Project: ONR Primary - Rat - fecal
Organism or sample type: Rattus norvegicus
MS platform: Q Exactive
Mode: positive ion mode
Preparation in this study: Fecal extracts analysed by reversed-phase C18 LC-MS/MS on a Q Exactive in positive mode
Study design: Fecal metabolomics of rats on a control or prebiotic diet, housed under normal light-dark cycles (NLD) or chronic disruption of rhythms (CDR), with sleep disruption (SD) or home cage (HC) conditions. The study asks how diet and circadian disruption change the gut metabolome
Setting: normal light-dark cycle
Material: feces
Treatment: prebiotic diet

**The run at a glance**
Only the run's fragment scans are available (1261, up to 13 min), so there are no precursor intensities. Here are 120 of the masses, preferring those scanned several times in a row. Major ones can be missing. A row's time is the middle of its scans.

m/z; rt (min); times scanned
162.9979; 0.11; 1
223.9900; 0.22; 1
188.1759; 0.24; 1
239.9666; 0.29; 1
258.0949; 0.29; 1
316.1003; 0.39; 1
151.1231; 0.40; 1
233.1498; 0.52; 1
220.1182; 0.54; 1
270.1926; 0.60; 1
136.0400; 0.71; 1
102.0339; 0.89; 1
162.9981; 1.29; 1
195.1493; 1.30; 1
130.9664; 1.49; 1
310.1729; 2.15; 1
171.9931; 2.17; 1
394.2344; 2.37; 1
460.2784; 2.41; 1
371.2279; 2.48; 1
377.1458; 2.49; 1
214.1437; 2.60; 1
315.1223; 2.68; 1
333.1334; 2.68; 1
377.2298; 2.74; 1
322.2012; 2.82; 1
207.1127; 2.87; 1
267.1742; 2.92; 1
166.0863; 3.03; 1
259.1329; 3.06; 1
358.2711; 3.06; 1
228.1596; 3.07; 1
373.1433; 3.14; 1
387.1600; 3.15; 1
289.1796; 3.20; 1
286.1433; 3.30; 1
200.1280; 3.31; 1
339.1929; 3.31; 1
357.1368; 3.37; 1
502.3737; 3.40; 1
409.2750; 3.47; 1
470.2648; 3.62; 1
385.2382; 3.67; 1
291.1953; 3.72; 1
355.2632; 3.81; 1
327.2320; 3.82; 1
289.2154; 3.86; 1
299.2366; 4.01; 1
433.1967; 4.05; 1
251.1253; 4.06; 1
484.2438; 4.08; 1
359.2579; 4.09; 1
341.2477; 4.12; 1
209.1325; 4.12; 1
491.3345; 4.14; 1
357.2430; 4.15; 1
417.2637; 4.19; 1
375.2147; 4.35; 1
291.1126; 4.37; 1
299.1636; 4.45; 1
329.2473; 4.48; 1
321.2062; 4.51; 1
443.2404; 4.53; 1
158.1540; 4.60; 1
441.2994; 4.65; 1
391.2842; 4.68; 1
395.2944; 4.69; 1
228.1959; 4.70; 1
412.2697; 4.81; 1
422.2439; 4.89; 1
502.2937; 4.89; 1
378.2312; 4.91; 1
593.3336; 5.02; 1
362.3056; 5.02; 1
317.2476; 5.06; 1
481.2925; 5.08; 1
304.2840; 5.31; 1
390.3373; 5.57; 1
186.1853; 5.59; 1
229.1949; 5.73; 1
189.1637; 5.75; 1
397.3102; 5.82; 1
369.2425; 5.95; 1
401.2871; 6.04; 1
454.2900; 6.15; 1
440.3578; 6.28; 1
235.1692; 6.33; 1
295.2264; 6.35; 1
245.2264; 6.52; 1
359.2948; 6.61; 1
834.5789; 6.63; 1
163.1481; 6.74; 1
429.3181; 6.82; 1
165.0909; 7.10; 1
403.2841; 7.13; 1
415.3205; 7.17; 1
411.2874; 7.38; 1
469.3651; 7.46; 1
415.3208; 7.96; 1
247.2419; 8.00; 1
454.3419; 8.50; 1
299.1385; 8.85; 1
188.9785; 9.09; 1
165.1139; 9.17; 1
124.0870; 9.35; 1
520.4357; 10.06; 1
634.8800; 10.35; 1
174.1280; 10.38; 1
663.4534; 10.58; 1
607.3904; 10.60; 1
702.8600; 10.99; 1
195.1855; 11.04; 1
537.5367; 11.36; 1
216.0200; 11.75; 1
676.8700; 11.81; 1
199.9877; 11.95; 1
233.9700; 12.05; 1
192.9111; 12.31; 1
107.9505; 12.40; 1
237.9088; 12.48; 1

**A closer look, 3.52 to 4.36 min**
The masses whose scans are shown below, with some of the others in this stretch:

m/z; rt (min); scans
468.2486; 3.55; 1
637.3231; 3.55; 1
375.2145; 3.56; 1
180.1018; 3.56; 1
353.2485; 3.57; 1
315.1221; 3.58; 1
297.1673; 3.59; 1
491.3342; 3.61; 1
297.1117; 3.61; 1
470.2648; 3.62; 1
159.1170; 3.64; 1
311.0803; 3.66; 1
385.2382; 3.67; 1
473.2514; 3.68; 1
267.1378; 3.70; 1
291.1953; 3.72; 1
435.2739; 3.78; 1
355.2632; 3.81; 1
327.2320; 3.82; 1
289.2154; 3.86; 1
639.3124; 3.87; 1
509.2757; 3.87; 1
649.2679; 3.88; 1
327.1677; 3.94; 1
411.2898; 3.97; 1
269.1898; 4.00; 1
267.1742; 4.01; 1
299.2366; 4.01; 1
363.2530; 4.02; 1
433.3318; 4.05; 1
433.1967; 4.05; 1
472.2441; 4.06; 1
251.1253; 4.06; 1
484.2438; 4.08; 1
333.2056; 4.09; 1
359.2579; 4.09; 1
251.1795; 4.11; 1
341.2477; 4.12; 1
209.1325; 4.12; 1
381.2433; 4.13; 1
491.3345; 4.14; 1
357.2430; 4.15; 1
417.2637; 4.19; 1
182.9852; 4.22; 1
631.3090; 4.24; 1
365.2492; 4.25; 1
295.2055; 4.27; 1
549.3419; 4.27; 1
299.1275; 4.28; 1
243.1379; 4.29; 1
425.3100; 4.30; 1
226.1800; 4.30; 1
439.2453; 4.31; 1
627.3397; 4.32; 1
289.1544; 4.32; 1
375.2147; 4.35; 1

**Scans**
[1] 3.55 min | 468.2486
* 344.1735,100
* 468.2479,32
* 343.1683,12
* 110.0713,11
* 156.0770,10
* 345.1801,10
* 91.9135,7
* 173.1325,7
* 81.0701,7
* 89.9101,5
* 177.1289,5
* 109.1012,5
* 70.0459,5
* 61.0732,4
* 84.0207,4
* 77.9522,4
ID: Best ion formula, uncertain: C26H34N3O5+. Possibly formed in the source.

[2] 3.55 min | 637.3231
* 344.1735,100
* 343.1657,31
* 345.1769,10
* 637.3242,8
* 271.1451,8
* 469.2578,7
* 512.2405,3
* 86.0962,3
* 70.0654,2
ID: Likely formula C17H22N2O4 ([2M+H]+, ion C34H45N4O8+). This ion alone may not settle the call.

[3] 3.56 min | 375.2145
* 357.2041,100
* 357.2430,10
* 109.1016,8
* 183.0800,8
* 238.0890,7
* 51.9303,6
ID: Precursor loses H2O to 357.2041. Fragments: 357.2041 C20H30NaO4+, 183.0800 C13H11O+, 109.1016 C8H13+. Likely formula C20H32O5 ([M+Na]+, ion C20H32NaO5+).

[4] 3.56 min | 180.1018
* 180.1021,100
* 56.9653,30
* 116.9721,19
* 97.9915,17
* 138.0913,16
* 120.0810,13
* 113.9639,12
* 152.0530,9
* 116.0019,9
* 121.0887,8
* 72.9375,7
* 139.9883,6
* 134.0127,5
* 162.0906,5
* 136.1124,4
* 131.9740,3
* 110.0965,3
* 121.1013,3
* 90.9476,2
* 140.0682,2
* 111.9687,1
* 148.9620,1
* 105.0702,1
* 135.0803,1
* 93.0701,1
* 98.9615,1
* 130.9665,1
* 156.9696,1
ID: Precursor loses H2O to 162.0906, C2H2O to 138.0913, CO2 to 136.1124, C2H4O2 to 120.0810. Ion formula C10H14NO2+; adduct and structure open. A better scan would help confirm this.

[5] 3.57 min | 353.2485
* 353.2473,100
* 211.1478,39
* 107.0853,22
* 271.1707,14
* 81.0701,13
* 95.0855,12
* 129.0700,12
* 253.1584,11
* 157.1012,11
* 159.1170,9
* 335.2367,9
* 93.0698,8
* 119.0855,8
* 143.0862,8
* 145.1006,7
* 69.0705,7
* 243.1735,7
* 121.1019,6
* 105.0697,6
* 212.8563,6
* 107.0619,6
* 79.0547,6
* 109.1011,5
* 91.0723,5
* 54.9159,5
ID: Best ion formula, uncertain: C24H33O2+.

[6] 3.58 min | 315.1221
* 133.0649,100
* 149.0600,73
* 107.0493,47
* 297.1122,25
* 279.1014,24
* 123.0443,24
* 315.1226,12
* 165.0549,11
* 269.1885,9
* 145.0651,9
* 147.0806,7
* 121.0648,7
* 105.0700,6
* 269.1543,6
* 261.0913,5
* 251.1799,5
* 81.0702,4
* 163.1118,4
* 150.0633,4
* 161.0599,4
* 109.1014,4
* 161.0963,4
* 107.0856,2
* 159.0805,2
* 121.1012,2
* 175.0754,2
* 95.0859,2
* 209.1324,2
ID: Precursor loses H2O to 297.1122, 2 H2O to 279.1014. Likely formula C18H18O5 ([M+H]+, ion C18H19O5+). Class: Furanoid lignans.
Chance of each structure for C18H18O5 [M+H]+: 5-Hydroxyenterolactone, O=C1OCC(Cc2cccc(O)c2)C1Cc1cc(O)cc(O)c1: 26% | 4'-Hydroxyenterolactone, O=C1OCC(Cc2ccc(O)c(O)c2)C1Cc1cccc(O)c1: 10% | 4-Hydroxyenterolactone, O=C1OCC(Cc2cccc(O)c2)C1Cc1ccc(O)c(O)c1: 8% | 6'-Hydroxyenterolactone, O=C1OCC(Cc2cc(O)ccc2O)C1Cc1cccc(O)c1: 4% | 6-Hydroxyenterolactone, O=C1OCC(Cc2cccc(O)c2)C1Cc1cc(O)ccc1O: 4% | something else: 48%

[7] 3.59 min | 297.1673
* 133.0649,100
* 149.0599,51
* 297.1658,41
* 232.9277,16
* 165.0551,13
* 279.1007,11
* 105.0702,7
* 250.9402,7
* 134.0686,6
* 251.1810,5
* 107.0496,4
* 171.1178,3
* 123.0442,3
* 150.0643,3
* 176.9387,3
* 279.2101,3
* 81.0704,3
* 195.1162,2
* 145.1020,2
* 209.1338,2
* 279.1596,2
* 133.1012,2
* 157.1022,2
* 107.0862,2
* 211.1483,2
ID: Likely inorganic or metal-containing ion. A better scan would help confirm this.

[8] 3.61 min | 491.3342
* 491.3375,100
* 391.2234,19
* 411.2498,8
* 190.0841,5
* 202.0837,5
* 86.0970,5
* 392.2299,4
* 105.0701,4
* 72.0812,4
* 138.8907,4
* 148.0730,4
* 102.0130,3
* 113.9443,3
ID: Fragments with one fitting formula: 105.0701 C8H9+, 86.0970 C5H12N+, 72.0812 C4H10N+.

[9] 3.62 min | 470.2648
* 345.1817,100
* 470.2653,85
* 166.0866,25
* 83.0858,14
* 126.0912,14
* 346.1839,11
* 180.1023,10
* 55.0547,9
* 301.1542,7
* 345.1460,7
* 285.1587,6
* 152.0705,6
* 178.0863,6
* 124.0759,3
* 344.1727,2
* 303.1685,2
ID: Best ion formula, uncertain: C26H36N3O5+. Possibly formed in the source.

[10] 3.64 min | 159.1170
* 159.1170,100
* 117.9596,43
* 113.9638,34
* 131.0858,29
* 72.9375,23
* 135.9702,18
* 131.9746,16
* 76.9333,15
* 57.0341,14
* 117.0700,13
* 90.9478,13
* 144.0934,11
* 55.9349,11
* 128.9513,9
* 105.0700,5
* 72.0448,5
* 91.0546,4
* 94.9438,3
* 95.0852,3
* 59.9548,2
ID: Precursor loses C2H4 to 131.0858, C3H6 to 117.0700. Ion formula C12H15+; adduct and structure open. A better scan would help confirm this.

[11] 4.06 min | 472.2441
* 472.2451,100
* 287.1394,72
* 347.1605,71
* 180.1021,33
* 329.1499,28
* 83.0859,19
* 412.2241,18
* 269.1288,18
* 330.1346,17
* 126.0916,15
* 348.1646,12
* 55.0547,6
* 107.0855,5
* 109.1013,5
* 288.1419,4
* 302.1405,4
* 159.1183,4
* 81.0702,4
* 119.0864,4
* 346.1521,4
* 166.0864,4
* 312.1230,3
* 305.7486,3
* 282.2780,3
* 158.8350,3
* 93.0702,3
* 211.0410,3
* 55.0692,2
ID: Peaks explained: 347.1605 C18H23N2O5+, 287.1394 C16H19N2O3+. Likely formula C25H33N3O6 ([M+H]+, ion C25H34N3O6+). Class: Tetrapyrroles and derivatives.

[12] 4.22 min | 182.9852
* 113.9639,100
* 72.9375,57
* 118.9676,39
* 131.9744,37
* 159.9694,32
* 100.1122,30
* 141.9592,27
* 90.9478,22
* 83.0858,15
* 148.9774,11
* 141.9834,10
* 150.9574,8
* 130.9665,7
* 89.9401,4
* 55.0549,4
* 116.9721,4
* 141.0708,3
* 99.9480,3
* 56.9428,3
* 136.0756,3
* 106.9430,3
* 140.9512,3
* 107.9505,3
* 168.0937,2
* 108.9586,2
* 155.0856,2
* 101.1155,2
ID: Likely inorganic or metal-containing ion.

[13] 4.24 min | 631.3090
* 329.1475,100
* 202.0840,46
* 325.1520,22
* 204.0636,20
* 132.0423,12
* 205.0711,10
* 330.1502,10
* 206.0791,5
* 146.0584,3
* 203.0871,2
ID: Fragments: 204.0636 C9H11NNaO3+, 202.0840 C10H13NNaO2+. Best ion formula, uncertain: C33H44N4NaO7+.
Chance of each structure for C33H44N4O7 [M+Na]+: CCC1=C(C)C(Cc2[nH]c(Cc3[nH]c(CC4NC(=O)C(C)=C4CCO)c(C)c3CCC(=O)O)c(CCC(=O)O)c2C)NC1=O: 25% | something else: 75%

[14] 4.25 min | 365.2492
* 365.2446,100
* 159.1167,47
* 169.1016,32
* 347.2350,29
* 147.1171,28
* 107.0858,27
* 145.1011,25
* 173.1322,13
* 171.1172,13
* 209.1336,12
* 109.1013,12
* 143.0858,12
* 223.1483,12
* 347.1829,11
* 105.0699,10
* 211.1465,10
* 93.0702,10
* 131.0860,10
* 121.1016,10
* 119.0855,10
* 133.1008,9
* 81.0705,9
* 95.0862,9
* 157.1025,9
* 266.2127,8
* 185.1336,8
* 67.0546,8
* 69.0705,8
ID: Fragments with one fitting formula: 169.1016 C13H13+, 159.1167 C12H15+, 147.1171 C11H15+, 145.1011 C11H13+, 107.0858 C8H11+.

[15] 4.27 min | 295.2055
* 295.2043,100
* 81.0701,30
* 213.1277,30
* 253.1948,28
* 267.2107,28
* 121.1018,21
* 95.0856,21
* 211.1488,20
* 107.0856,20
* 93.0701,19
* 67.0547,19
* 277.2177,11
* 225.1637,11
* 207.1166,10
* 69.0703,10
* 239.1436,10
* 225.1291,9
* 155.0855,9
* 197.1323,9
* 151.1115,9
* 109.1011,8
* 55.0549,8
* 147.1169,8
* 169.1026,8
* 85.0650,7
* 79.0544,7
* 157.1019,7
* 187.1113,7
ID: Precursor loses CO to 267.2107, C2H2O to 253.1948, C4H8 to 239.1436. Peaks explained: 267.2107 C20H27+, 253.1948 C19H25+, 213.1277 C15H17O+, 121.1018 C9H13+, 95.0856 C7H11+, 81.0701 C6H9+. Best ion formula, uncertain: C21H27O+.
Chance of each structure: dydrogesterone, CC(=O)C1CCC2C3C=CC4=CC(=O)CCC4(C)C3CCC12C as [M+H-H2O]+: 17% | Cc1ccc(C2C(=O)C3C=C4C(C)(C)CCCC4(C)C32)cc1 as [M+H]+: 7% | something else: 76%

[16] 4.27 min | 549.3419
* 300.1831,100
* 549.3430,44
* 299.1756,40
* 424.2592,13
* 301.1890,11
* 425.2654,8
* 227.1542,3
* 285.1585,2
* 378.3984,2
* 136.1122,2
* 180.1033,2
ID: Best ion formula, uncertain: C32H45N4O4+. A better scan would help confirm this.

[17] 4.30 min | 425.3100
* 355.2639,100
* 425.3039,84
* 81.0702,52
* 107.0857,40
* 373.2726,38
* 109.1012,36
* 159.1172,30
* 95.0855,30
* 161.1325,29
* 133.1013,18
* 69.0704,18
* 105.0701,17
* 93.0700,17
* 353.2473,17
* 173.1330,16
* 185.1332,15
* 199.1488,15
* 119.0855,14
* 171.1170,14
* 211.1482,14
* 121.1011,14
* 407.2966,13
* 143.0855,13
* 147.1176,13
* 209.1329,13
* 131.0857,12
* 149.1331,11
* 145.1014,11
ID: Best ion formula, uncertain: C24H42NO5+. The selected precursor is its M+1 isotope peak.

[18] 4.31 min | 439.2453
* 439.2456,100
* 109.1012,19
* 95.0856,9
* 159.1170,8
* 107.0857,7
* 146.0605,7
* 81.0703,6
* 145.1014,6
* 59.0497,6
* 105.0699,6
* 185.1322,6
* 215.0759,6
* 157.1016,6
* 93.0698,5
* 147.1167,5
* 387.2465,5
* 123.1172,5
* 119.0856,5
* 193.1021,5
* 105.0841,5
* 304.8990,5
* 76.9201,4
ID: Ion formula C25H36NaO5+; adduct and structure open. This ion alone may not settle the call.

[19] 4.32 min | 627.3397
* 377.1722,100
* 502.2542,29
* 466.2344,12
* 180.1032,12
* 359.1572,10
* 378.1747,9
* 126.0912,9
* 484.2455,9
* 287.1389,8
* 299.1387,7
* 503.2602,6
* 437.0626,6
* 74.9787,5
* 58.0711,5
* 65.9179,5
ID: Assigned ions: 502.2542 C26H36N3O7+, 466.2344 C26H32N3O5+, 377.1722 C19H25N2O6+, 180.1032 C10H14NO2+. Best ion formula, uncertain: C33H47N4O8+.

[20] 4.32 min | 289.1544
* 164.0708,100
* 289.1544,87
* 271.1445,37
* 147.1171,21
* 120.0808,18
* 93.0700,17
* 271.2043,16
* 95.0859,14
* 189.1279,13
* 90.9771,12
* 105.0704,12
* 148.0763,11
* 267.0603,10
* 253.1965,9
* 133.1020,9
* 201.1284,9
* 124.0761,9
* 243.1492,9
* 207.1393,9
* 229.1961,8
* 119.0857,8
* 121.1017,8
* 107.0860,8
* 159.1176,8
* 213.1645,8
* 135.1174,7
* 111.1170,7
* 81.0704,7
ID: Peaks explained: 271.1445 C16H19N2O2+, 164.0708 C9H10NO2+. Ion formula C16H21N2O3+; adduct and structure open.

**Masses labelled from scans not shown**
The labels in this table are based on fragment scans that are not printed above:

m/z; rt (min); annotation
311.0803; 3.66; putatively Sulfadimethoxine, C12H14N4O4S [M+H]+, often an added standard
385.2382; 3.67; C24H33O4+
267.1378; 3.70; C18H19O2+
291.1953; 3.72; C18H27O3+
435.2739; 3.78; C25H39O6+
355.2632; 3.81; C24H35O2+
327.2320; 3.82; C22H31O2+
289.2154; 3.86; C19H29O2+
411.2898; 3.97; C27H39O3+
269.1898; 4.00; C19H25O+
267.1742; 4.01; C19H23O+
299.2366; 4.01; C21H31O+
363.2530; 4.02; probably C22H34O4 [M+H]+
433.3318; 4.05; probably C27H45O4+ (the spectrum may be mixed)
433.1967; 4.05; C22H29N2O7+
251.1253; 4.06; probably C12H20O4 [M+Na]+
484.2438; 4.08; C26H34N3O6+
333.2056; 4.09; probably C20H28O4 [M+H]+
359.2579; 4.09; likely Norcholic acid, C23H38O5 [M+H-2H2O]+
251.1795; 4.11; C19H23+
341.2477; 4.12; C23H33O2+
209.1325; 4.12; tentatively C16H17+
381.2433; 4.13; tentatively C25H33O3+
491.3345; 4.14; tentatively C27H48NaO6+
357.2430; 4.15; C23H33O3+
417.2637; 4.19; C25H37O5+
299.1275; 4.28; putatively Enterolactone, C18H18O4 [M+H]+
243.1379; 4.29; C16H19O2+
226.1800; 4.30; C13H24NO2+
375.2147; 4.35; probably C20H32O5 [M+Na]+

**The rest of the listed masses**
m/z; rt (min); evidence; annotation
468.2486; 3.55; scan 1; tentatively C26H34N3O5+
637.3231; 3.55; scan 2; probably C17H22N2O4 [2M+H]+
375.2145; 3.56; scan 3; probably C20H32O5 [M+Na]+
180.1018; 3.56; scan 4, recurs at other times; probably C10H14NO2+ (perhaps background, or a peak's tail)
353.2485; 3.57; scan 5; tentatively C24H33O2+
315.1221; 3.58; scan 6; probably C18H18O5 [M+H]+
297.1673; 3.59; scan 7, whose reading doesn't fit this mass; unknown
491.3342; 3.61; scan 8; unknown
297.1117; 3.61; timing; probably [M+H-H2O]+ of the molecule that gives 315.1221 (C18H18O5)
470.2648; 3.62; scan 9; tentatively C26H36N3O5+
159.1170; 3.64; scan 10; probably C12H15+
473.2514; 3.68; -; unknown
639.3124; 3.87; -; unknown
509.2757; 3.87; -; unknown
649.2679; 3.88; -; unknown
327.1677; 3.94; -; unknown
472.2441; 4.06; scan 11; probably C25H33N3O6 [M+H]+
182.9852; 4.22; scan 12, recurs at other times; probably an inorganic or metal-containing ion (perhaps background, or a peak's tail)
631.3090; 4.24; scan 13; tentatively C33H44N4NaO7+
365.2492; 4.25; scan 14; unknown
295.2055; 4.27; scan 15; tentatively C21H27O+
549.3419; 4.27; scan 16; tentatively C32H45N4O4+
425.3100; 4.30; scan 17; perhaps an isotope peak of C24H42NO5+
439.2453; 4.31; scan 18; probably C25H36NaO5+
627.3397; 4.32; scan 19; tentatively C33H47N4O8+
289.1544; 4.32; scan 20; C16H21N2O3+

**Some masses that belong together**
- At 3.58 min, 2 masses probably come from one molecule, C18H18O5: 315.1221 [M+H]+ and 297.1117 [M+H-H2O]+.